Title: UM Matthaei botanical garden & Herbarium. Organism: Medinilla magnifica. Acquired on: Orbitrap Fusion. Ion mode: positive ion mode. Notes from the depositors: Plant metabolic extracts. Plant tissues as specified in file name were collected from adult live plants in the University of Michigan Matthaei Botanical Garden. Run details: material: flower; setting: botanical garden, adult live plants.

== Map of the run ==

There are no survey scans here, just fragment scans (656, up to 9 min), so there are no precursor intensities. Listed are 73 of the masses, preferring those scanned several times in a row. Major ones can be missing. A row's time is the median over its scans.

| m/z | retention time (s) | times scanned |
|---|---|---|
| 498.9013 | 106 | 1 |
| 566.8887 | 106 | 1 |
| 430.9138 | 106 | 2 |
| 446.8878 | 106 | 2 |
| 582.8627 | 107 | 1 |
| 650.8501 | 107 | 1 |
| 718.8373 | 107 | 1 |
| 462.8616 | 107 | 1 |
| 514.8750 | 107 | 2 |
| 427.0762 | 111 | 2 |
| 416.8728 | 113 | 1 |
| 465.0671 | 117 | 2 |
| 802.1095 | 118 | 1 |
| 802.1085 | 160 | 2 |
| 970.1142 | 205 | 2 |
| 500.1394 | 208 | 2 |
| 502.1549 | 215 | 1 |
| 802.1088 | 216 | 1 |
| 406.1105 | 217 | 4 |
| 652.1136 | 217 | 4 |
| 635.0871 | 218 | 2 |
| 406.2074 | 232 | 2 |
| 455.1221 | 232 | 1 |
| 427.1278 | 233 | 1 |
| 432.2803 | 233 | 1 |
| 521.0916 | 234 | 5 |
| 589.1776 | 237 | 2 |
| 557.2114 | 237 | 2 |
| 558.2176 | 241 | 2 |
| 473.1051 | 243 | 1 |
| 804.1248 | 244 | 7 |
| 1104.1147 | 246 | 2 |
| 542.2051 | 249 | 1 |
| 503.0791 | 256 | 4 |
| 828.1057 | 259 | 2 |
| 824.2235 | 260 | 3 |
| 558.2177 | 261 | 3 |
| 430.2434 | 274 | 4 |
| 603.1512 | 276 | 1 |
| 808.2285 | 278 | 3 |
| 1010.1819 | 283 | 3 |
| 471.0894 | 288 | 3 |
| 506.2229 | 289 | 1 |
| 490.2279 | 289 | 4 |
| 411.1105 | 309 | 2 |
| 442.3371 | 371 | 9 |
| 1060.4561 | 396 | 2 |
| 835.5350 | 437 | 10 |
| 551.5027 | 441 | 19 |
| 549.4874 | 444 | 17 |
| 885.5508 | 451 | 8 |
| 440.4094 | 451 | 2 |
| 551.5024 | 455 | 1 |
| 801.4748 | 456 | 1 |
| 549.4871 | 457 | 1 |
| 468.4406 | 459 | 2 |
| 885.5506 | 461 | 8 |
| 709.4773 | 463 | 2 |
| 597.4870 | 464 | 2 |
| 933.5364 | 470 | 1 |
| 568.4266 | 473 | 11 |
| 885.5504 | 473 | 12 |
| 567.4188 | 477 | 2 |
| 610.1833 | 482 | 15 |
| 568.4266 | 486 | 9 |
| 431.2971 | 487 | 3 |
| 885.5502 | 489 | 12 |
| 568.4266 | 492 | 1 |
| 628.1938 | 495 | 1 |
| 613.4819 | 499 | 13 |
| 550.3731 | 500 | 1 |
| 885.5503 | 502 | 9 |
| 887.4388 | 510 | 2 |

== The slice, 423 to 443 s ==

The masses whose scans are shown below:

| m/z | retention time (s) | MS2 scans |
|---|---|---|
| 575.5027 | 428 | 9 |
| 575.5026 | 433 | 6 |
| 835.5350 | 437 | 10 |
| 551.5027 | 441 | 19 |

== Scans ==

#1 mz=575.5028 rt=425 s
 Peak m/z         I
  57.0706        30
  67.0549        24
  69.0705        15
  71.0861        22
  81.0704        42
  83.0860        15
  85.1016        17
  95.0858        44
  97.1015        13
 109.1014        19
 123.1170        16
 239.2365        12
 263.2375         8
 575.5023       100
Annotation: Ion C37H67O4+, likely [M+H-H2O]+ of C37H68O5; structure open. Likely class: Glycerolipids.
Peak assignments: m/z 57.0706 C4H9+ | m/z 67.0549 C5H7+ | m/z 69.0705 C5H9+ | m/z 71.0861 C5H11+ | m/z 81.0704 C6H9+ | m/z 83.0860 C6H11+ | m/z 85.1016 C6H13+ | m/z 95.0858 C7H11+ | m/z 97.1015 C7H13+ | m/z 109.1014 C8H13+ | m/z 123.1170 C9H15+ | m/z 239.2365 C16H31O+ | m/z 263.2375 C18H31O+ | m/z 575.5023 C37H67O4+ precursor

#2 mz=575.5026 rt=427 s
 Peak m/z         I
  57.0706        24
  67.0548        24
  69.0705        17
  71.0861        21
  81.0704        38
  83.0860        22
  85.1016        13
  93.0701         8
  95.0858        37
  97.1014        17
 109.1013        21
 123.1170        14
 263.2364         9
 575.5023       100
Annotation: Ion C37H67O4+, likely [M+H-H2O]+ of C37H68O5; structure open. Likely class: Glycerolipids.
Peak assignments: m/z 57.0706 C4H9+ | m/z 67.0548 C5H7+ | m/z 69.0705 C5H9+ | m/z 71.0861 C5H11+ | m/z 81.0704 C6H9+ | m/z 83.0860 C6H11+ | m/z 85.1016 C6H13+ | m/z 93.0701 C7H9+ | m/z 95.0858 C7H11+ | m/z 97.1014 C7H13+ | m/z 109.1013 C8H13+ | m/z 123.1170 C9H15+ | m/z 263.2364 C18H31O+ | m/z 575.5023 C37H67O4+ precursor

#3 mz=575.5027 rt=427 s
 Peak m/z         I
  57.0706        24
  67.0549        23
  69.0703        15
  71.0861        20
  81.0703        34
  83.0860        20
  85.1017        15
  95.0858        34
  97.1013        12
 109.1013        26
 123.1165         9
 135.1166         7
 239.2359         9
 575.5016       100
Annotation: Ion C37H67O4+, likely [M+H-H2O]+ of C37H68O5; structure open. Likely class: Glycerolipids.
Peak assignments: m/z 57.0706 C4H9+ | m/z 67.0549 C5H7+ | m/z 69.0703 C5H9+ | m/z 71.0861 C5H11+ | m/z 81.0703 C6H9+ | m/z 83.0860 C6H11+ | m/z 85.1017 C6H13+ | m/z 95.0858 C7H11+ | m/z 97.1013 C7H13+ | m/z 109.1013 C8H13+ | m/z 123.1165 C9H15+ | m/z 135.1166 C10H15+ | m/z 239.2359 C16H31O+ | m/z 575.5016 C37H67O4+ precursor

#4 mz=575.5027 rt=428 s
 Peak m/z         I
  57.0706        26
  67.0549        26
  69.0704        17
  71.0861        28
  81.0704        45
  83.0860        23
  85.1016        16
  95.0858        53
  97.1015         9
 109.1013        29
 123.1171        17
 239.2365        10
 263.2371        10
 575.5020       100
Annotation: Ion C37H67O4+, likely [M+H-H2O]+ of C37H68O5; structure open. Likely class: Glycerolipids.
Peak assignments: m/z 57.0706 C4H9+ | m/z 67.0549 C5H7+ | m/z 69.0704 C5H9+ | m/z 71.0861 C5H11+ | m/z 81.0704 C6H9+ | m/z 83.0860 C6H11+ | m/z 85.1016 C6H13+ | m/z 95.0858 C7H11+ | m/z 97.1015 C7H13+ | m/z 109.1013 C8H13+ | m/z 123.1171 C9H15+ | m/z 239.2365 C16H31O+ | m/z 263.2371 C18H31O+ | m/z 575.5020 C37H67O4+ precursor

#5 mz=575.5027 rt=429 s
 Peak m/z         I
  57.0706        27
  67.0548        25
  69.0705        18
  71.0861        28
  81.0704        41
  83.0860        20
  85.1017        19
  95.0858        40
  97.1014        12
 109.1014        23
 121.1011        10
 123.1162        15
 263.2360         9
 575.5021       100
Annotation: Ion C37H67O4+, likely [M+H-H2O]+ of C37H68O5; structure open. Likely class: Glycerolipids.
Peak assignments: m/z 57.0706 C4H9+ | m/z 67.0548 C5H7+ | m/z 69.0705 C5H9+ | m/z 71.0861 C5H11+ | m/z 81.0704 C6H9+ | m/z 83.0860 C6H11+ | m/z 85.1017 C6H13+ | m/z 95.0858 C7H11+ | m/z 97.1014 C7H13+ | m/z 109.1014 C8H13+ | m/z 121.1011 C9H13+ | m/z 123.1162 C9H15+ | m/z 263.2360 C18H31O+ | m/z 575.5021 C37H67O4+ precursor

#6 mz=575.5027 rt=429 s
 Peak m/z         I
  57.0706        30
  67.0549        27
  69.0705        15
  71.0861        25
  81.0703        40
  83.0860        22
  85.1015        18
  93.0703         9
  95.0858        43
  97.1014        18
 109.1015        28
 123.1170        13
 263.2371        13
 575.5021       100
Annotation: Composition C37H67O4+; not identified further. Likely class: Glycerolipids.
Peak assignments: m/z 57.0706 C4H9+ | m/z 67.0549 C5H7+ | m/z 69.0705 C5H9+ | m/z 71.0861 C5H11+ | m/z 81.0703 C6H9+ | m/z 83.0860 C6H11+ | m/z 85.1015 C6H13+ | m/z 93.0703 C7H9+ | m/z 95.0858 C7H11+ | m/z 97.1014 C7H13+ | m/z 109.1015 C8H13+ | m/z 123.1170 C9H15+ | m/z 263.2371 C18H31O+ | m/z 575.5021 C37H67O4+ precursor

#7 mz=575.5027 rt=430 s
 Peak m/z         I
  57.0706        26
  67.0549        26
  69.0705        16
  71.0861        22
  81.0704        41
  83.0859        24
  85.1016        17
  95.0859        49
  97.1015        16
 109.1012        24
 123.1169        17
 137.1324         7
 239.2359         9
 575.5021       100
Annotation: Composition C37H67O4+; not identified further. Likely class: Glycerolipids.
Peak assignments: m/z 57.0706 C4H9+ | m/z 67.0549 C5H7+ | m/z 69.0705 C5H9+ | m/z 71.0861 C5H11+ | m/z 81.0704 C6H9+ | m/z 83.0859 C6H11+ | m/z 85.1016 C6H13+ | m/z 95.0859 C7H11+ | m/z 97.1015 C7H13+ | m/z 109.1012 C8H13+ | m/z 123.1169 C9H15+ | m/z 137.1324 C10H17+ | m/z 575.5021 C37H67O4+ precursor

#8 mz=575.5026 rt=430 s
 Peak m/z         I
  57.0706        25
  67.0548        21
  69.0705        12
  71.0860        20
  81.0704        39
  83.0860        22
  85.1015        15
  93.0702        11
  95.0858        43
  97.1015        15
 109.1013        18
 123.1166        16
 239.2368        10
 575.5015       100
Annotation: Composition C37H67O4+; not identified further. Likely class: Glycerolipids.
Peak assignments: m/z 57.0706 C4H9+ | m/z 67.0548 C5H7+ | m/z 69.0705 C5H9+ | m/z 71.0860 C5H11+ | m/z 81.0704 C6H9+ | m/z 83.0860 C6H11+ | m/z 85.1015 C6H13+ | m/z 93.0702 C7H9+ | m/z 95.0858 C7H11+ | m/z 97.1015 C7H13+ | m/z 109.1013 C8H13+ | m/z 123.1166 C9H15+ | m/z 239.2368 C16H31O+ | m/z 575.5015 C37H67O4+ precursor

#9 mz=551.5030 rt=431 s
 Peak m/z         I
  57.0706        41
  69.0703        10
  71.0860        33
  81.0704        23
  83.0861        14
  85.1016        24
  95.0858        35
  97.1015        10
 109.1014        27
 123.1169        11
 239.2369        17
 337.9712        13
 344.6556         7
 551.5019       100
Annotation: Composition C35H67O4+; not identified further. Likely class: Glycerolipids.
Peak assignments: m/z 57.0706 C4H9+ | m/z 69.0703 C5H9+ | m/z 71.0860 C5H11+ | m/z 81.0704 C6H9+ | m/z 83.0861 C6H11+ | m/z 85.1016 C6H13+ | m/z 95.0858 C7H11+ | m/z 97.1015 C7H13+ | m/z 109.1014 C8H13+ | m/z 123.1169 C9H15+ | m/z 239.2369 C16H31O+ | m/z 551.5019 C35H67O4+ precursor

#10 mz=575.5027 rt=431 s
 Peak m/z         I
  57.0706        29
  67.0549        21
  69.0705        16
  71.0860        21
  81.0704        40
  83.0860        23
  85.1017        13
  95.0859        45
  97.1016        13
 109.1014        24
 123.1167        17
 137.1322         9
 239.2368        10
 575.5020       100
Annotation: Composition C37H67O4+; not identified further. Likely class: Glycerolipids.
Peak assignments: m/z 57.0706 C4H9+ | m/z 67.0549 C5H7+ | m/z 69.0705 C5H9+ | m/z 71.0860 C5H11+ | m/z 81.0704 C6H9+ | m/z 83.0860 C6H11+ | m/z 85.1017 C6H13+ | m/z 95.0859 C7H11+ | m/z 97.1016 C7H13+ | m/z 109.1014 C8H13+ | m/z 123.1167 C9H15+ | m/z 137.1322 C10H17+ | m/z 239.2368 C16H31O+ | m/z 575.5020 C37H67O4+ precursor

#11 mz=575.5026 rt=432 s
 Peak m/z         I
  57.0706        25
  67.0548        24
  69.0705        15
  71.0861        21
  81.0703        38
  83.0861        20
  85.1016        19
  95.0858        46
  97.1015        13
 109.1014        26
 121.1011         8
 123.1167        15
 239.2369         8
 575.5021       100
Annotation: Composition C37H67O4+; not identified further. Likely class: Glycerolipids.
Peak assignments: m/z 57.0706 C4H9+ | m/z 67.0548 C5H7+ | m/z 69.0705 C5H9+ | m/z 71.0861 C5H11+ | m/z 81.0703 C6H9+ | m/z 83.0861 C6H11+ | m/z 85.1016 C6H13+ | m/z 95.0858 C7H11+ | m/z 97.1015 C7H13+ | m/z 109.1014 C8H13+ | m/z 121.1011 C9H13+ | m/z 123.1167 C9H15+ | m/z 239.2369 C16H31O+ | m/z 575.5021 C37H67O4+ precursor

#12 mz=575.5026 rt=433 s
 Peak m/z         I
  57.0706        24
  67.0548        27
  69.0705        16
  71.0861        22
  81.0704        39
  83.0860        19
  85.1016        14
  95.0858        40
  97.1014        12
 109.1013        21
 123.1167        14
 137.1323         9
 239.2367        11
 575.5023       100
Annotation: Composition C37H67O4+; not identified further. Likely class: Glycerolipids.
Peak assignments: m/z 57.0706 C4H9+ | m/z 67.0548 C5H7+ | m/z 69.0705 C5H9+ | m/z 71.0861 C5H11+ | m/z 81.0704 C6H9+ | m/z 83.0860 C6H11+ | m/z 85.1016 C6H13+ | m/z 95.0858 C7H11+ | m/z 97.1014 C7H13+ | m/z 109.1013 C8H13+ | m/z 123.1167 C9H15+ | m/z 137.1323 C10H17+ | m/z 239.2367 C16H31O+ | m/z 575.5023 C37H67O4+ precursor

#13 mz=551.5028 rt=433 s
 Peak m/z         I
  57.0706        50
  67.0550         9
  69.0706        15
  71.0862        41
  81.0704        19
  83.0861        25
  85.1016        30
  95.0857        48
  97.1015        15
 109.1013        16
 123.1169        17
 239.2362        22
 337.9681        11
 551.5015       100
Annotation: Composition C35H67O4+; not identified further. Likely class: Glycerolipids.
Peak assignments: m/z 57.0706 C4H9+ | m/z 67.0550 C5H7+ | m/z 69.0706 C5H9+ | m/z 71.0862 C5H11+ | m/z 81.0704 C6H9+ | m/z 83.0861 C6H11+ | m/z 85.1016 C6H13+ | m/z 95.0857 C7H11+ | m/z 97.1015 C7H13+ | m/z 109.1013 C8H13+ | m/z 123.1169 C9H15+ | m/z 239.2362 C16H31O+ | m/z 551.5015 C35H67O4+ precursor

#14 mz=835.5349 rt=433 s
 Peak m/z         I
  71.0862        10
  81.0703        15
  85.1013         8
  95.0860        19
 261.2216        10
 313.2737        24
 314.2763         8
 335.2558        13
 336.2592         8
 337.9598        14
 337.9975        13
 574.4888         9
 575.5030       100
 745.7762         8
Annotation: Ion C43H80O13P+, likely [M+H]+ of C43H79O13P; structure open. Likely class: Glycerophospholipids.
Peak assignments: m/z 71.0862 C5H11+ | m/z 81.0703 C6H9+ | m/z 85.1013 C6H13+ | m/z 95.0860 C7H11+ | m/z 261.2216 C18H29O+ | m/z 313.2737 C19H37O3+ | m/z 575.5030 C37H67O4+

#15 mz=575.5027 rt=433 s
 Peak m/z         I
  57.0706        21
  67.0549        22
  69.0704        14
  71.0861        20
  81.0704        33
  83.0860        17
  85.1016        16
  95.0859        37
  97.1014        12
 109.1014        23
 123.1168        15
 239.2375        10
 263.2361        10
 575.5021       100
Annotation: Composition C37H67O4+; not identified further. Likely class: Glycerolipids.
Peak assignments: m/z 57.0706 C4H9+ | m/z 67.0549 C5H7+ | m/z 69.0704 C5H9+ | m/z 71.0861 C5H11+ | m/z 81.0704 C6H9+ | m/z 83.0860 C6H11+ | m/z 85.1016 C6H13+ | m/z 95.0859 C7H11+ | m/z 97.1014 C7H13+ | m/z 109.1014 C8H13+ | m/z 123.1168 C9H15+ | m/z 239.2375 C16H31O+ | m/z 263.2361 C18H31O+ | m/z 575.5021 C37H67O4+ precursor

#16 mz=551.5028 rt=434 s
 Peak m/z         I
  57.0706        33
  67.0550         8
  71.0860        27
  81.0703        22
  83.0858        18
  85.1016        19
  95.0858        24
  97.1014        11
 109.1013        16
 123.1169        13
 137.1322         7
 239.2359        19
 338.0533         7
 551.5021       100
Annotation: Composition C35H67O4+; not identified further. Likely class: Glycerolipids.
Peak assignments: m/z 57.0706 C4H9+ | m/z 67.0550 C5H7+ | m/z 71.0860 C5H11+ | m/z 81.0703 C6H9+ | m/z 83.0858 C6H11+ | m/z 85.1016 C6H13+ | m/z 95.0858 C7H11+ | m/z 97.1014 C7H13+ | m/z 109.1013 C8H13+ | m/z 123.1169 C9H15+ | m/z 137.1322 C10H17+ | m/z 239.2359 C16H31O+ | m/z 551.5021 C35H67O4+ precursor

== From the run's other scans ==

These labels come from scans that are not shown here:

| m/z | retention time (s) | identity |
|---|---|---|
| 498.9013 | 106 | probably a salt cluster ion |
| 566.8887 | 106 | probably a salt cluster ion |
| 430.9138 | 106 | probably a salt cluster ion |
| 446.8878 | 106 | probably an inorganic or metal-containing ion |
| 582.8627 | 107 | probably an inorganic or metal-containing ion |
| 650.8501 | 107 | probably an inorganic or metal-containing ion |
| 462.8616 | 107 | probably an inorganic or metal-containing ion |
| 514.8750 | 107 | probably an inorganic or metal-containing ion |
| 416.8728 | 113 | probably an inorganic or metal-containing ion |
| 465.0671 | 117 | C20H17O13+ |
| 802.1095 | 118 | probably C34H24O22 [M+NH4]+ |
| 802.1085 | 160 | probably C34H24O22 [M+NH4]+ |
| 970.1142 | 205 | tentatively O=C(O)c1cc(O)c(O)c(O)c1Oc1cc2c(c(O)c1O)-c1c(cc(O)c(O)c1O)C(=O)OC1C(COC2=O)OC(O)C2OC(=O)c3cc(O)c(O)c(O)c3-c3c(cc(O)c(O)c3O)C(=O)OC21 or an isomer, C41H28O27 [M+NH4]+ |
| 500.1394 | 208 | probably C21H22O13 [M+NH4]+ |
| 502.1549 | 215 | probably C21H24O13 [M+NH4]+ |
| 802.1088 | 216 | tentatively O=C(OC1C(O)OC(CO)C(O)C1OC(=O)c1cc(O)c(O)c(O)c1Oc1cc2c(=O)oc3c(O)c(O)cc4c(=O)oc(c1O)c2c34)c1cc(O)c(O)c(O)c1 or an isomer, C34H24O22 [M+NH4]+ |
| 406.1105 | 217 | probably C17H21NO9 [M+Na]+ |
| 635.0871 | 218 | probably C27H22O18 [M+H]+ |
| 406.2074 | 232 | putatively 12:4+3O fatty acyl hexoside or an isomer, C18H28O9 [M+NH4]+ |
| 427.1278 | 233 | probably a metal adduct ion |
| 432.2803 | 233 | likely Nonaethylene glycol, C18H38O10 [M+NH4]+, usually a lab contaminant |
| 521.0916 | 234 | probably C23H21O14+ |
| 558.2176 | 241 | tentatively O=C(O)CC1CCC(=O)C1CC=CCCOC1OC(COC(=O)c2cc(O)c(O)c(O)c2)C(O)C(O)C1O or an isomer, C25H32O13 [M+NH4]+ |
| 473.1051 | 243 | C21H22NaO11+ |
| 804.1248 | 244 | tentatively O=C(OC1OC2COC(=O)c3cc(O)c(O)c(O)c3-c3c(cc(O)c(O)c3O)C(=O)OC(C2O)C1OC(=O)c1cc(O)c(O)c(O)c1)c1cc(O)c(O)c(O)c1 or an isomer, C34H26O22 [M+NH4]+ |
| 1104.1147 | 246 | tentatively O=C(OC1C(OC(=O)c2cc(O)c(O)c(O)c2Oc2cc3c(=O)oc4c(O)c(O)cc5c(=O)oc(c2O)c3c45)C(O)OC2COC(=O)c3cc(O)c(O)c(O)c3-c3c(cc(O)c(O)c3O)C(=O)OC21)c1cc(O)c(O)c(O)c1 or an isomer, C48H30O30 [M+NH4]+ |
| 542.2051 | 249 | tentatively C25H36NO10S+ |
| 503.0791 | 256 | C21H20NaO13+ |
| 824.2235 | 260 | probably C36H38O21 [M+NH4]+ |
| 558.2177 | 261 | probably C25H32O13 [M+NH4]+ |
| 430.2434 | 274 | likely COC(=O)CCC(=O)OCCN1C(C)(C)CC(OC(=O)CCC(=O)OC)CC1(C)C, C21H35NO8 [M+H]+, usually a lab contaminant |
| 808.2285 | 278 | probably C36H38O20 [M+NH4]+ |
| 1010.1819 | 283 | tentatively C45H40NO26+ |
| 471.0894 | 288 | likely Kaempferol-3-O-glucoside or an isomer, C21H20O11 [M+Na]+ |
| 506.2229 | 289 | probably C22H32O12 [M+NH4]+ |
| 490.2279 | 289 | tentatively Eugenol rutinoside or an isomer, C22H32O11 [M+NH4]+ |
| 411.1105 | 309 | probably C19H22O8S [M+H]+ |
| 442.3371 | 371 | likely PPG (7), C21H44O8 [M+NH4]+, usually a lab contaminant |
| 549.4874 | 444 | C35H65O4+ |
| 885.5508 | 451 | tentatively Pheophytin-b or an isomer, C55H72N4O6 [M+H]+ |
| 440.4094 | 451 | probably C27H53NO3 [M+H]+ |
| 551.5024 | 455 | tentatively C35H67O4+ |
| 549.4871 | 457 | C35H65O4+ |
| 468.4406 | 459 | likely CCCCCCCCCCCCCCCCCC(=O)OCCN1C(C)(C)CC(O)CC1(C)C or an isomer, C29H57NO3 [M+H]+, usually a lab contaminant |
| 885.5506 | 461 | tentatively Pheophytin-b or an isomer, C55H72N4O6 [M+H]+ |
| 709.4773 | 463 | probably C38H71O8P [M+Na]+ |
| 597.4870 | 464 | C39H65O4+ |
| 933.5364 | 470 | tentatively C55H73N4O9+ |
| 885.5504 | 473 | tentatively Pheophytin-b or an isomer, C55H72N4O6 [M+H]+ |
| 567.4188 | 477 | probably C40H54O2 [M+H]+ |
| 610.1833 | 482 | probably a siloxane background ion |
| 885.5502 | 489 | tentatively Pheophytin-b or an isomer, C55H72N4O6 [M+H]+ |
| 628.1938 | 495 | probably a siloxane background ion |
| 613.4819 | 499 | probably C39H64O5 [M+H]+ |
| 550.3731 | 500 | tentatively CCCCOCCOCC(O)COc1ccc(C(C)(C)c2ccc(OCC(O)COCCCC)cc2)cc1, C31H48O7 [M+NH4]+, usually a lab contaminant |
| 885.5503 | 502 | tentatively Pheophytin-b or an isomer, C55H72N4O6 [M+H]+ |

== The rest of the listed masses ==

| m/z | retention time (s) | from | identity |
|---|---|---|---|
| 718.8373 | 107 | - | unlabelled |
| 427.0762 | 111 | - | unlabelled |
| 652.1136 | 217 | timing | probably [M+NH4]+ of the molecule that gives 635.0871 (C27H22O18) |
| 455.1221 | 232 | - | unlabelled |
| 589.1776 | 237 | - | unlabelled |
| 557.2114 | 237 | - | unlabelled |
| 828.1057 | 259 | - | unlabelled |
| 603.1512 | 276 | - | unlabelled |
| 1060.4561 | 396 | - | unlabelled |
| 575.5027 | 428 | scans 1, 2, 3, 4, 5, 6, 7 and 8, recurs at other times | probably C37H68O5 [M+H-H2O]+ (perhaps background, or a peak's tail) |
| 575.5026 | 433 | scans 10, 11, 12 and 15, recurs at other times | C37H67O4+ (perhaps background, or a peak's tail) |
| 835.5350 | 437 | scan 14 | probably C43H79O13P [M+H]+ |
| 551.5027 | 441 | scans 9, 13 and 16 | C35H67O4+ |
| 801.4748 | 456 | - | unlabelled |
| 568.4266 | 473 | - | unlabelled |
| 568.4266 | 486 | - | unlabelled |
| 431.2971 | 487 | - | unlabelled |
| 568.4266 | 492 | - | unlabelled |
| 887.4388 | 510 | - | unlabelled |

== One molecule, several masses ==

- At 218 s, 2 masses probably come from one molecule, C27H22O18: 635.0871 [M+H]+ and 652.1136 [M+NH4]+.